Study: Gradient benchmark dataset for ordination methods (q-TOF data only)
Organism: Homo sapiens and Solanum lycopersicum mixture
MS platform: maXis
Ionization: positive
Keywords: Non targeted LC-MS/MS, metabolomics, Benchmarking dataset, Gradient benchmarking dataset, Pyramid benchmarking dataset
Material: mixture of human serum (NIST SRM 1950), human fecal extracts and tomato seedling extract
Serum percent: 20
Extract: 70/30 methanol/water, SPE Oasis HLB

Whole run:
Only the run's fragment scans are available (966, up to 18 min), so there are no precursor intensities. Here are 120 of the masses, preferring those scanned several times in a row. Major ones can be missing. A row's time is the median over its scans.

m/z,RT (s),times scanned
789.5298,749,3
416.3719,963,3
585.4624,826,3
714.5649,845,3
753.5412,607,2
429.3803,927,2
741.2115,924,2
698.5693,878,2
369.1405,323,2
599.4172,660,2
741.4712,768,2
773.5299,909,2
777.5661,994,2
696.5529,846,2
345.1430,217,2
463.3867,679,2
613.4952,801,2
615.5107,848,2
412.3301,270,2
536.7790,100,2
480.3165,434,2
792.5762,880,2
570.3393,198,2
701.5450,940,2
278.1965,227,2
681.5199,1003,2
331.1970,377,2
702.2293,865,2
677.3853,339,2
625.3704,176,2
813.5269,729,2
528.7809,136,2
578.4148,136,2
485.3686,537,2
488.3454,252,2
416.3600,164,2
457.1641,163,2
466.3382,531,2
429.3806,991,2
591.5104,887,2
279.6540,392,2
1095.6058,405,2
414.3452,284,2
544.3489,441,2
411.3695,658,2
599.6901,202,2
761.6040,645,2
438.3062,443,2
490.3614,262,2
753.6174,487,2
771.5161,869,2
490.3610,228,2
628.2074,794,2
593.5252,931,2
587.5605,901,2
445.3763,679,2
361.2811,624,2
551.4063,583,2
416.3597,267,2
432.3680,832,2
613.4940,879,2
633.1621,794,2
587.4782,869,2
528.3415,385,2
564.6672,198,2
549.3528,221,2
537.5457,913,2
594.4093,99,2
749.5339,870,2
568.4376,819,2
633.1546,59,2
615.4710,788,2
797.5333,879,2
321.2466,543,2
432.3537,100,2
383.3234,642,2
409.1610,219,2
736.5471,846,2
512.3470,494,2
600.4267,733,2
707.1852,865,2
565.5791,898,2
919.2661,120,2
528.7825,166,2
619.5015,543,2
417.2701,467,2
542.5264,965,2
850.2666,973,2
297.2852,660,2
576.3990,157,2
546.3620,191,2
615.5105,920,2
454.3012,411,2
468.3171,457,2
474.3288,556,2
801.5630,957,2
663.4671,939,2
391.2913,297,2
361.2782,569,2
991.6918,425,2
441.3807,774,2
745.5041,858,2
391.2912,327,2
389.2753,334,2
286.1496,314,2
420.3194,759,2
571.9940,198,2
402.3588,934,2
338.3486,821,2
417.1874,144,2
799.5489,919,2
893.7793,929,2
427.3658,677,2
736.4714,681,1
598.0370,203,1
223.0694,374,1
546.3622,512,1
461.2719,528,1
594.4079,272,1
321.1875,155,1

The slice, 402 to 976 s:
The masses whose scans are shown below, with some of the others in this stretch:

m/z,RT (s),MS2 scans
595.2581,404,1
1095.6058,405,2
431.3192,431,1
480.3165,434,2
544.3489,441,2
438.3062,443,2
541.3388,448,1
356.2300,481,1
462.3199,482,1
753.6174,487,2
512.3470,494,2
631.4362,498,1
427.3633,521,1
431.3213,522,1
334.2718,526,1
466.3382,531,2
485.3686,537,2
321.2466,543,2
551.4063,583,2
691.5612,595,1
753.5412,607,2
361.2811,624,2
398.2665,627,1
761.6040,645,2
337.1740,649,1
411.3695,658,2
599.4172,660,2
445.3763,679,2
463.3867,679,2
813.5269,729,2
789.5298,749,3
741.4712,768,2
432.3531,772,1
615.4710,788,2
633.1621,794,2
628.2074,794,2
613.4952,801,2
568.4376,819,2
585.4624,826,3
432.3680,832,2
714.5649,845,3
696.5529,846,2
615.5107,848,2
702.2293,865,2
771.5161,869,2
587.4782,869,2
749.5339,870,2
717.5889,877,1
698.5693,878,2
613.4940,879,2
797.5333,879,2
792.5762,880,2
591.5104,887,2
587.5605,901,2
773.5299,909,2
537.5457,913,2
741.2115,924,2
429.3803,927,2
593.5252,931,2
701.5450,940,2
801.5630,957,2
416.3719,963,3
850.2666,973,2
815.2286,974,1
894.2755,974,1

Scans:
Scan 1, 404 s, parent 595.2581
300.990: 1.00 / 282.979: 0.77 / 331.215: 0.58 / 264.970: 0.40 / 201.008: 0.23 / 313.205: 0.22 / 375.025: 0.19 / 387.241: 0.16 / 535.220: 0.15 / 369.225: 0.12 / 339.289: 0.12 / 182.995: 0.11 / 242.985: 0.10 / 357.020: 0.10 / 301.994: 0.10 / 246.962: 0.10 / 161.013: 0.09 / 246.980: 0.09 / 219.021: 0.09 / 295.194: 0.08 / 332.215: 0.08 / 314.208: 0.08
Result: Ion formula probably C25H48KO11S+. Another ion of the same compound would help confirm this.

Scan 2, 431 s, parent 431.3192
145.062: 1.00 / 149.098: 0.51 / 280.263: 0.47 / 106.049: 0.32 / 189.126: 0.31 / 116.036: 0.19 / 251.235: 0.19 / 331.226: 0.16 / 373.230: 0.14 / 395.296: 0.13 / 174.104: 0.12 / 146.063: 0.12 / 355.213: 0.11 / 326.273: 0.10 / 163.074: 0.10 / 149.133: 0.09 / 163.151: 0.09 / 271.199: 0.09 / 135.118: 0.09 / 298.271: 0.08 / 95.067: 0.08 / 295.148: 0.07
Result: Ion formula probably C27H43O4+. A better scan would help confirm this. Some main peaks are unassigned, so the spectrum may be mixed.

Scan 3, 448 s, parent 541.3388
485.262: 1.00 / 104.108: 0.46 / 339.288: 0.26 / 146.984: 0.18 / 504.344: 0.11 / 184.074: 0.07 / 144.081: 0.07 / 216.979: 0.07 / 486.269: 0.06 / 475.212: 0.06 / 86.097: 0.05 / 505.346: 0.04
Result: Ion formula probably C30H45N4O5+. This spectrum alone may not be enough to confirm it. Some main peaks are unassigned, so the spectrum may be mixed.

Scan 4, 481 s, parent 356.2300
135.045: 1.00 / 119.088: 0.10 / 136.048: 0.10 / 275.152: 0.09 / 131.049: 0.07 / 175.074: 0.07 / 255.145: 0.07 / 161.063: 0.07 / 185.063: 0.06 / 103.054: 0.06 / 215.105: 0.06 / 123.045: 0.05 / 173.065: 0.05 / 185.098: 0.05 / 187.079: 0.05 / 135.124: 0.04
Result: Ion formula probably C19H34NO3S+.
Peak assignments:
  103.054 C8H7+
  119.088 C6H15S+
  123.045 C7H7O2+
  131.049 C9H7O+
  135.045 C8H7O2+
  161.063 C7H13O2S+ (C12H21NO lost)
  175.074 C11H11O2+
  185.063 C9H13O2S+ (C10H21NO lost)
  187.079 C9H15O2S+ (C10H19NO lost)

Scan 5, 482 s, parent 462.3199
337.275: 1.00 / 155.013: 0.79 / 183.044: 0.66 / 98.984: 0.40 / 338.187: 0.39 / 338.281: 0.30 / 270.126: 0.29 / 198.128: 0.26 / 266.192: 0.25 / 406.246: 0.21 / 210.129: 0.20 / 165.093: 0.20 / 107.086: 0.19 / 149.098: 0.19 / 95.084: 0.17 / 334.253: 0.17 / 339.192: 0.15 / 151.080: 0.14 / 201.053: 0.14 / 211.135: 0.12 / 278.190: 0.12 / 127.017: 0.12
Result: Ion formula probably C27H44NO5+.
Peak assignments:
  95.084 C7H11+
  107.086 C8H11+
  183.044 C12H7O2+
  198.128 C14H16N+
  201.053 C12H9O3+
  210.129 C15H16N+
  211.135 C12H19O3+
  334.253 C24H32N+
  337.275 C21H37O3+ (C6H7NO2 lost)

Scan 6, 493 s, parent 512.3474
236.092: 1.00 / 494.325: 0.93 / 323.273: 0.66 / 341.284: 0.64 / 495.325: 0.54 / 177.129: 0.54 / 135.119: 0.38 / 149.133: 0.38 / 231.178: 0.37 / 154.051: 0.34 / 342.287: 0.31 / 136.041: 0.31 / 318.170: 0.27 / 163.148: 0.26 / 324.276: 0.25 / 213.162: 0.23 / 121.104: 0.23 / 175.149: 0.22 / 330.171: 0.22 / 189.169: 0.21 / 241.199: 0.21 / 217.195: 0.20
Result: Ion formula probably C25H46N5O6+. This spectrum alone may not be enough to confirm it.
Peak assignments:
  149.133 C11H17+
  154.051 C7H8NO3+
  163.148 C12H19+
  175.149 C13H19+
  177.129 C12H17O+
  189.169 C8H21N4O+
  213.162 C16H21+
  217.195 C16H25+

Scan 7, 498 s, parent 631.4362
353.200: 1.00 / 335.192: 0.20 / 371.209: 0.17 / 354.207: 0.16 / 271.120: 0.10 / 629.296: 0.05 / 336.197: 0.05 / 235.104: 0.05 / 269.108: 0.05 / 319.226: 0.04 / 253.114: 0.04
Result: Ion formula probably C36H64KO6+. Another ion of the same compound would help confirm this. Some main peaks are unassigned, so the spectrum may be mixed.

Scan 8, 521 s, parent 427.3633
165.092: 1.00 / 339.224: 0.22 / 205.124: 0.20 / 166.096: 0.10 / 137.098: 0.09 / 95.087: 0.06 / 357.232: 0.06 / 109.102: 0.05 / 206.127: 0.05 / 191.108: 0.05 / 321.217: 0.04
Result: Ion C29H47O2+, likely [M+H]+ of C29H46O2; structure open.
Peak assignments:
  95.087 C7H11+
  109.102 C8H13+
  165.092 C10H13O2+
  191.108 C12H15O2+
  205.124 C13H17O2+

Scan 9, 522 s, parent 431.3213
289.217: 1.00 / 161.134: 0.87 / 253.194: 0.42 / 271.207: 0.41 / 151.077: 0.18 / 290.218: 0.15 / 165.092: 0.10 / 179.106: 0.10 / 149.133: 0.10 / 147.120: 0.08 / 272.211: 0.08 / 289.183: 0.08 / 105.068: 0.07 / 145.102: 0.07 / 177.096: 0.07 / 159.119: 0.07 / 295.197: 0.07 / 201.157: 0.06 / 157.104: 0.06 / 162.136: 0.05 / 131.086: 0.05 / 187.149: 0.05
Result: Ion C27H43O4+, likely [M+H]+ of C27H42O4; structure open.
Peak assignments:
  105.068 C8H9+
  131.086 C10H11+
  145.102 C11H13+
  149.133 C11H17+
  151.077 C9H11O2+
  165.092 C10H13O2+
  179.106 C11H15O2+
  187.149 C14H19+
  253.194 C19H25+ (C8H18O4 lost)
  271.207 C19H27O+ (C8H16O3 lost)
  289.217 C19H29O2+ (C8H14O2 lost)
Structure candidates for C27H42O4 [M+H]+, most likely first:
  1beta-Hydroxycrabbogenin, C=C1CCC2(OC1)OC1CC3C4CCC5CC(O)CC(O)C5(C)C4CCC3(C)C1C2C, p=0.09
  CC1C2C(CC3C4CCC5CC(O)CCC5(C)C4C=CC32C)OC12CCC(C)(O)CO2, p=0.05
  Nuatigenin, CC1C2C(CC3C4CC=C5CC(O)CCC5(C)C4CCC32C)OC12CCC(C)(CO)O2, p=0.04
  other, p=0.82

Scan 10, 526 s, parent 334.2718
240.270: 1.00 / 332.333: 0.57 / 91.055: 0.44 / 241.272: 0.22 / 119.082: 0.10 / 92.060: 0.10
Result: Ion formula probably C21H36NO2+.

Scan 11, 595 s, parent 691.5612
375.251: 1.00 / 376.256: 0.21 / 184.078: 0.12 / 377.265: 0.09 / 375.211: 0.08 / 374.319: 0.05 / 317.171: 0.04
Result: Ion formula probably C44H76NaO4+. Another ion of the same compound would help confirm this.

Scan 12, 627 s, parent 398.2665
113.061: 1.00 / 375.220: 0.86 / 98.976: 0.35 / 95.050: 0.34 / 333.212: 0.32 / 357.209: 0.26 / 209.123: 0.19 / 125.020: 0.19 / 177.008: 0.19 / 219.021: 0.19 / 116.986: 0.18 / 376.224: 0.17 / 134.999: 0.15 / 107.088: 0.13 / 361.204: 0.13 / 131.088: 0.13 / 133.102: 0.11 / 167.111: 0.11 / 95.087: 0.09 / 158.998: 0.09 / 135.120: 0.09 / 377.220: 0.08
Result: Ion formula probably C23H37NNaO3+. Another ion of the same compound would help confirm this. Some main peaks are unassigned, so the spectrum may be mixed.

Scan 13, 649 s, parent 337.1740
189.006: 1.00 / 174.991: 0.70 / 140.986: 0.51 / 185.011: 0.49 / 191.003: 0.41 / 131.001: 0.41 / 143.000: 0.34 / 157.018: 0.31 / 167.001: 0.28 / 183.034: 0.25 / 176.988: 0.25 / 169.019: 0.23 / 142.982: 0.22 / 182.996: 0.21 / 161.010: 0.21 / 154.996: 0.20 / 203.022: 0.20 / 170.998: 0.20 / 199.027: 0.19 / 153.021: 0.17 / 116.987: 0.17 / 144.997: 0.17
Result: Likely metal adduct ion. A better scan would help confirm this.

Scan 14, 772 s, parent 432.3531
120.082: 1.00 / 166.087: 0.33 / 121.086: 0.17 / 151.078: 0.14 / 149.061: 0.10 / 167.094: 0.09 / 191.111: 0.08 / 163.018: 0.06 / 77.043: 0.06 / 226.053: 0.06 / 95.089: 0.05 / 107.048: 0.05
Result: [M+H]+ of C27H45NO3; a weak lead is N-Stearoyl phenylalanine, CCCCCCCCCCCCCCCCCC(=O)NC(Cc1ccccc1)C(=O)O or something close to it.
Peak assignments:
  107.048 C7H7O+
  120.082 C8H10N+
  149.061 C9H9O2+
  166.087 C9H12NO2+

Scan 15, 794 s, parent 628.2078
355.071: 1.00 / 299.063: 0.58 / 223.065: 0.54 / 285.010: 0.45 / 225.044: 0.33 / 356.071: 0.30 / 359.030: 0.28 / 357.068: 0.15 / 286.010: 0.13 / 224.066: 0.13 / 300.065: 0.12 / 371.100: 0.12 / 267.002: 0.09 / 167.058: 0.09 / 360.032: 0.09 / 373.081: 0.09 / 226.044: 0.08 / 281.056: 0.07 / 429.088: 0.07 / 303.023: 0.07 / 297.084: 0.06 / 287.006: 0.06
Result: Likely siloxane background ion.

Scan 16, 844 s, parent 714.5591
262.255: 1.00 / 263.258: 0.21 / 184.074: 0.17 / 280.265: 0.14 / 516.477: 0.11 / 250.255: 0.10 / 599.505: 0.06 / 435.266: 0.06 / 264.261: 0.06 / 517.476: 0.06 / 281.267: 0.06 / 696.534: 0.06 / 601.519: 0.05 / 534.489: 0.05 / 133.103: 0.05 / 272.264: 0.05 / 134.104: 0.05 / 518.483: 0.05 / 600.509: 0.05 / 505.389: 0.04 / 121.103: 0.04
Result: Ion C40H76NO9+, likely [M+H]+ of C40H75NO9; structure open.
Peak assignments:
  121.103 C9H13+
  133.103 C10H13+
  250.255 C17H32N+
  262.255 C18H32N+
  280.265 C18H34NO+
  516.477 C34H62NO2+ (C6H14O7 lost)
  517.476 C38H61+
  534.489 C34H64NO3+ (C6H12O6 lost)
  599.505 C39H67O4+
  601.519 C39H69O4+
  696.534 C40H74NO8+ (H2O lost)

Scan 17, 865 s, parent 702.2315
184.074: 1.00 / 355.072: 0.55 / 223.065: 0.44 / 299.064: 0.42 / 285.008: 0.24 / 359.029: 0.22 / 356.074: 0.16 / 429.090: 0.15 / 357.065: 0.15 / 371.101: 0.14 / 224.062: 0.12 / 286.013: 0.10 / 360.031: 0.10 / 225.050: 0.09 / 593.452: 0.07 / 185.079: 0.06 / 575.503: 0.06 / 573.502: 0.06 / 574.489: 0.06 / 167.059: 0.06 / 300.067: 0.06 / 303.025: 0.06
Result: Likely siloxane background ion.

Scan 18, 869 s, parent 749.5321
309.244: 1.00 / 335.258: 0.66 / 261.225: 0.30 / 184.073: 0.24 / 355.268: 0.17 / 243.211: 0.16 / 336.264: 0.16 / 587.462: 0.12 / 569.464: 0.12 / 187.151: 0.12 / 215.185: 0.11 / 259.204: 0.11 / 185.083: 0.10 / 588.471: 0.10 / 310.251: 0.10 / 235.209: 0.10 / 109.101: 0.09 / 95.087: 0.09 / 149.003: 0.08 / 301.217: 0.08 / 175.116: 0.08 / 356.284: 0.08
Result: Ion formula probably C40H78O10P+.
Peak assignments:
  109.101 C8H13+
  185.083 C9H13O4+
  243.211 C18H27+
  259.204 C18H27O+
  301.217 C20H29O2+
  309.244 C19H33O3+
  335.258 C21H35O3+
  569.464 C34H66O4P+ (C6H12O6 lost)

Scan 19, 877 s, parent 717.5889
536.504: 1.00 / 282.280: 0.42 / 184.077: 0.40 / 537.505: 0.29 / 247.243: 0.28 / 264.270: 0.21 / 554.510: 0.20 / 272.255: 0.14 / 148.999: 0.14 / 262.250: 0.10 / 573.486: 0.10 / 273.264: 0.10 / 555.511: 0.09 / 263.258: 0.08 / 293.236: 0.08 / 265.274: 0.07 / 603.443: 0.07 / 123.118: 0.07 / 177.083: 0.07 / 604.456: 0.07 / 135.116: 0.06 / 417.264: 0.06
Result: Ion formula probably C40H82N2O6P+.
Peak assignments:
  123.118 C9H15+
  135.116 C10H15+
  184.077 C12H10NO+
  247.243 C18H31+
  262.250 C18H32N+
  264.270 C18H34N+
  272.255 C16H34NO2+
  282.280 C18H36NO+
  536.504 C34H66NO3+ (C6H16NO3P lost)
  603.443 C32H64N2O6P+ (C8H18 lost)

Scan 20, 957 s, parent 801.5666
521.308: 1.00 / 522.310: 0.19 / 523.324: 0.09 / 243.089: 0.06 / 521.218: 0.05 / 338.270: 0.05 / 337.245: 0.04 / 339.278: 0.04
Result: Ion formula probably C49H78NaO7+. Another ion of the same compound would help confirm this.

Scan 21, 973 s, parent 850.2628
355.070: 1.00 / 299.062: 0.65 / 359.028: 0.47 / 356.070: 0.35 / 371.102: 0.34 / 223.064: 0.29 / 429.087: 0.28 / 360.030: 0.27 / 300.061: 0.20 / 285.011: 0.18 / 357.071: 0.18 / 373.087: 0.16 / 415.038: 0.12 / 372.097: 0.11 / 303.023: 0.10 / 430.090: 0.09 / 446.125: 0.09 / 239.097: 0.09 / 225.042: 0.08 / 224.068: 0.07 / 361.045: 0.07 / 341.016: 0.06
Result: Likely siloxane background ion.

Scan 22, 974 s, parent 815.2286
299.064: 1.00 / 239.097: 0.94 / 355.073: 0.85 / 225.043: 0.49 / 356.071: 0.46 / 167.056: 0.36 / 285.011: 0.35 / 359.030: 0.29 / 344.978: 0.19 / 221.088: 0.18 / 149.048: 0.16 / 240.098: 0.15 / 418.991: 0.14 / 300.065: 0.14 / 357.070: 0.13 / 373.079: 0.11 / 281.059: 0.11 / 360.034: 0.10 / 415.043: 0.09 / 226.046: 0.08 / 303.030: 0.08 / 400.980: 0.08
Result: Likely siloxane background ion.

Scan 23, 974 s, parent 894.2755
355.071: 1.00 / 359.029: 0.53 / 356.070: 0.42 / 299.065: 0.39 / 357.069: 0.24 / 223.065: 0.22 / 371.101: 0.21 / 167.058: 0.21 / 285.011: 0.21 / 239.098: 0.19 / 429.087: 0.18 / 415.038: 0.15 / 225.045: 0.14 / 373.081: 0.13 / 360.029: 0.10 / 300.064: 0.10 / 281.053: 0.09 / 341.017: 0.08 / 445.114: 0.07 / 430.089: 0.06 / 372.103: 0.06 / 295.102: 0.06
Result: Likely siloxane background ion.

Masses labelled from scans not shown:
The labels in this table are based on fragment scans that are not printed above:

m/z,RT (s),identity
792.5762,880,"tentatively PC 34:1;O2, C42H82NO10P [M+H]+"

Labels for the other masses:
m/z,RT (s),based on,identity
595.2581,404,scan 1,tentatively C25H48KO11S+
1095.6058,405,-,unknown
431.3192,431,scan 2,tentatively C27H43O4+ (the spectrum may be mixed)
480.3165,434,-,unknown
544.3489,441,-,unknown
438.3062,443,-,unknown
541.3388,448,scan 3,tentatively C30H45N4O5+ (the spectrum may be mixed)
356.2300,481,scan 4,tentatively C19H34NO3S+
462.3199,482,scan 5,tentatively C27H44NO5+
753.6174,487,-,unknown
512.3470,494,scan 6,tentatively C25H46N5O6+
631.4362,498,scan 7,tentatively C36H64KO6+ (the spectrum may be mixed)
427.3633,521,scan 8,probably C29H46O2 [M+H]+
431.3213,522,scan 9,probably C27H42O4 [M+H]+
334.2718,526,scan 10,tentatively C21H36NO2+
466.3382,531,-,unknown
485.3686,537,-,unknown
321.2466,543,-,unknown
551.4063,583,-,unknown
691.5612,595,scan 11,tentatively C44H76NaO4+
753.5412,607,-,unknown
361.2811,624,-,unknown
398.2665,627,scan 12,tentatively C23H37NNaO3+ (the spectrum may be mixed)
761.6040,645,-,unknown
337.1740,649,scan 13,probably a metal adduct ion
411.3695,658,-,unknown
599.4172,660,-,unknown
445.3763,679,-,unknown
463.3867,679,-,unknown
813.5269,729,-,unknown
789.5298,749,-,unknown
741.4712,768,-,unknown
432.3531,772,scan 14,"tentatively N-Stearoyl phenylalanine or an isomer, C27H45NO3 [M+H]+"
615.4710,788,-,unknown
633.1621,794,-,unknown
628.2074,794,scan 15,probably a siloxane background ion
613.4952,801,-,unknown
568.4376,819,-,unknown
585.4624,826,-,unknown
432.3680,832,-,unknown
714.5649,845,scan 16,probably C40H75NO9 [M+H]+
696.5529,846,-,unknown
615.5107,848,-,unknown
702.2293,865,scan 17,probably a siloxane background ion
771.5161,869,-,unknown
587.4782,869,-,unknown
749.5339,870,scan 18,tentatively C40H78O10P+
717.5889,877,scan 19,tentatively C40H82N2O6P+
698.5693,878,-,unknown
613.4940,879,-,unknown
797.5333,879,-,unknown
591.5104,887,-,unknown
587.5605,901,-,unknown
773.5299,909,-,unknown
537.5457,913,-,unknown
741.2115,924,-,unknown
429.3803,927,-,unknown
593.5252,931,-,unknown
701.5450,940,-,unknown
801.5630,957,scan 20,tentatively C49H78NaO7+
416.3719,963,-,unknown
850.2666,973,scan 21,probably a siloxane background ion
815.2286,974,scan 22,probably a siloxane background ion
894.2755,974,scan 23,probably a siloxane background ion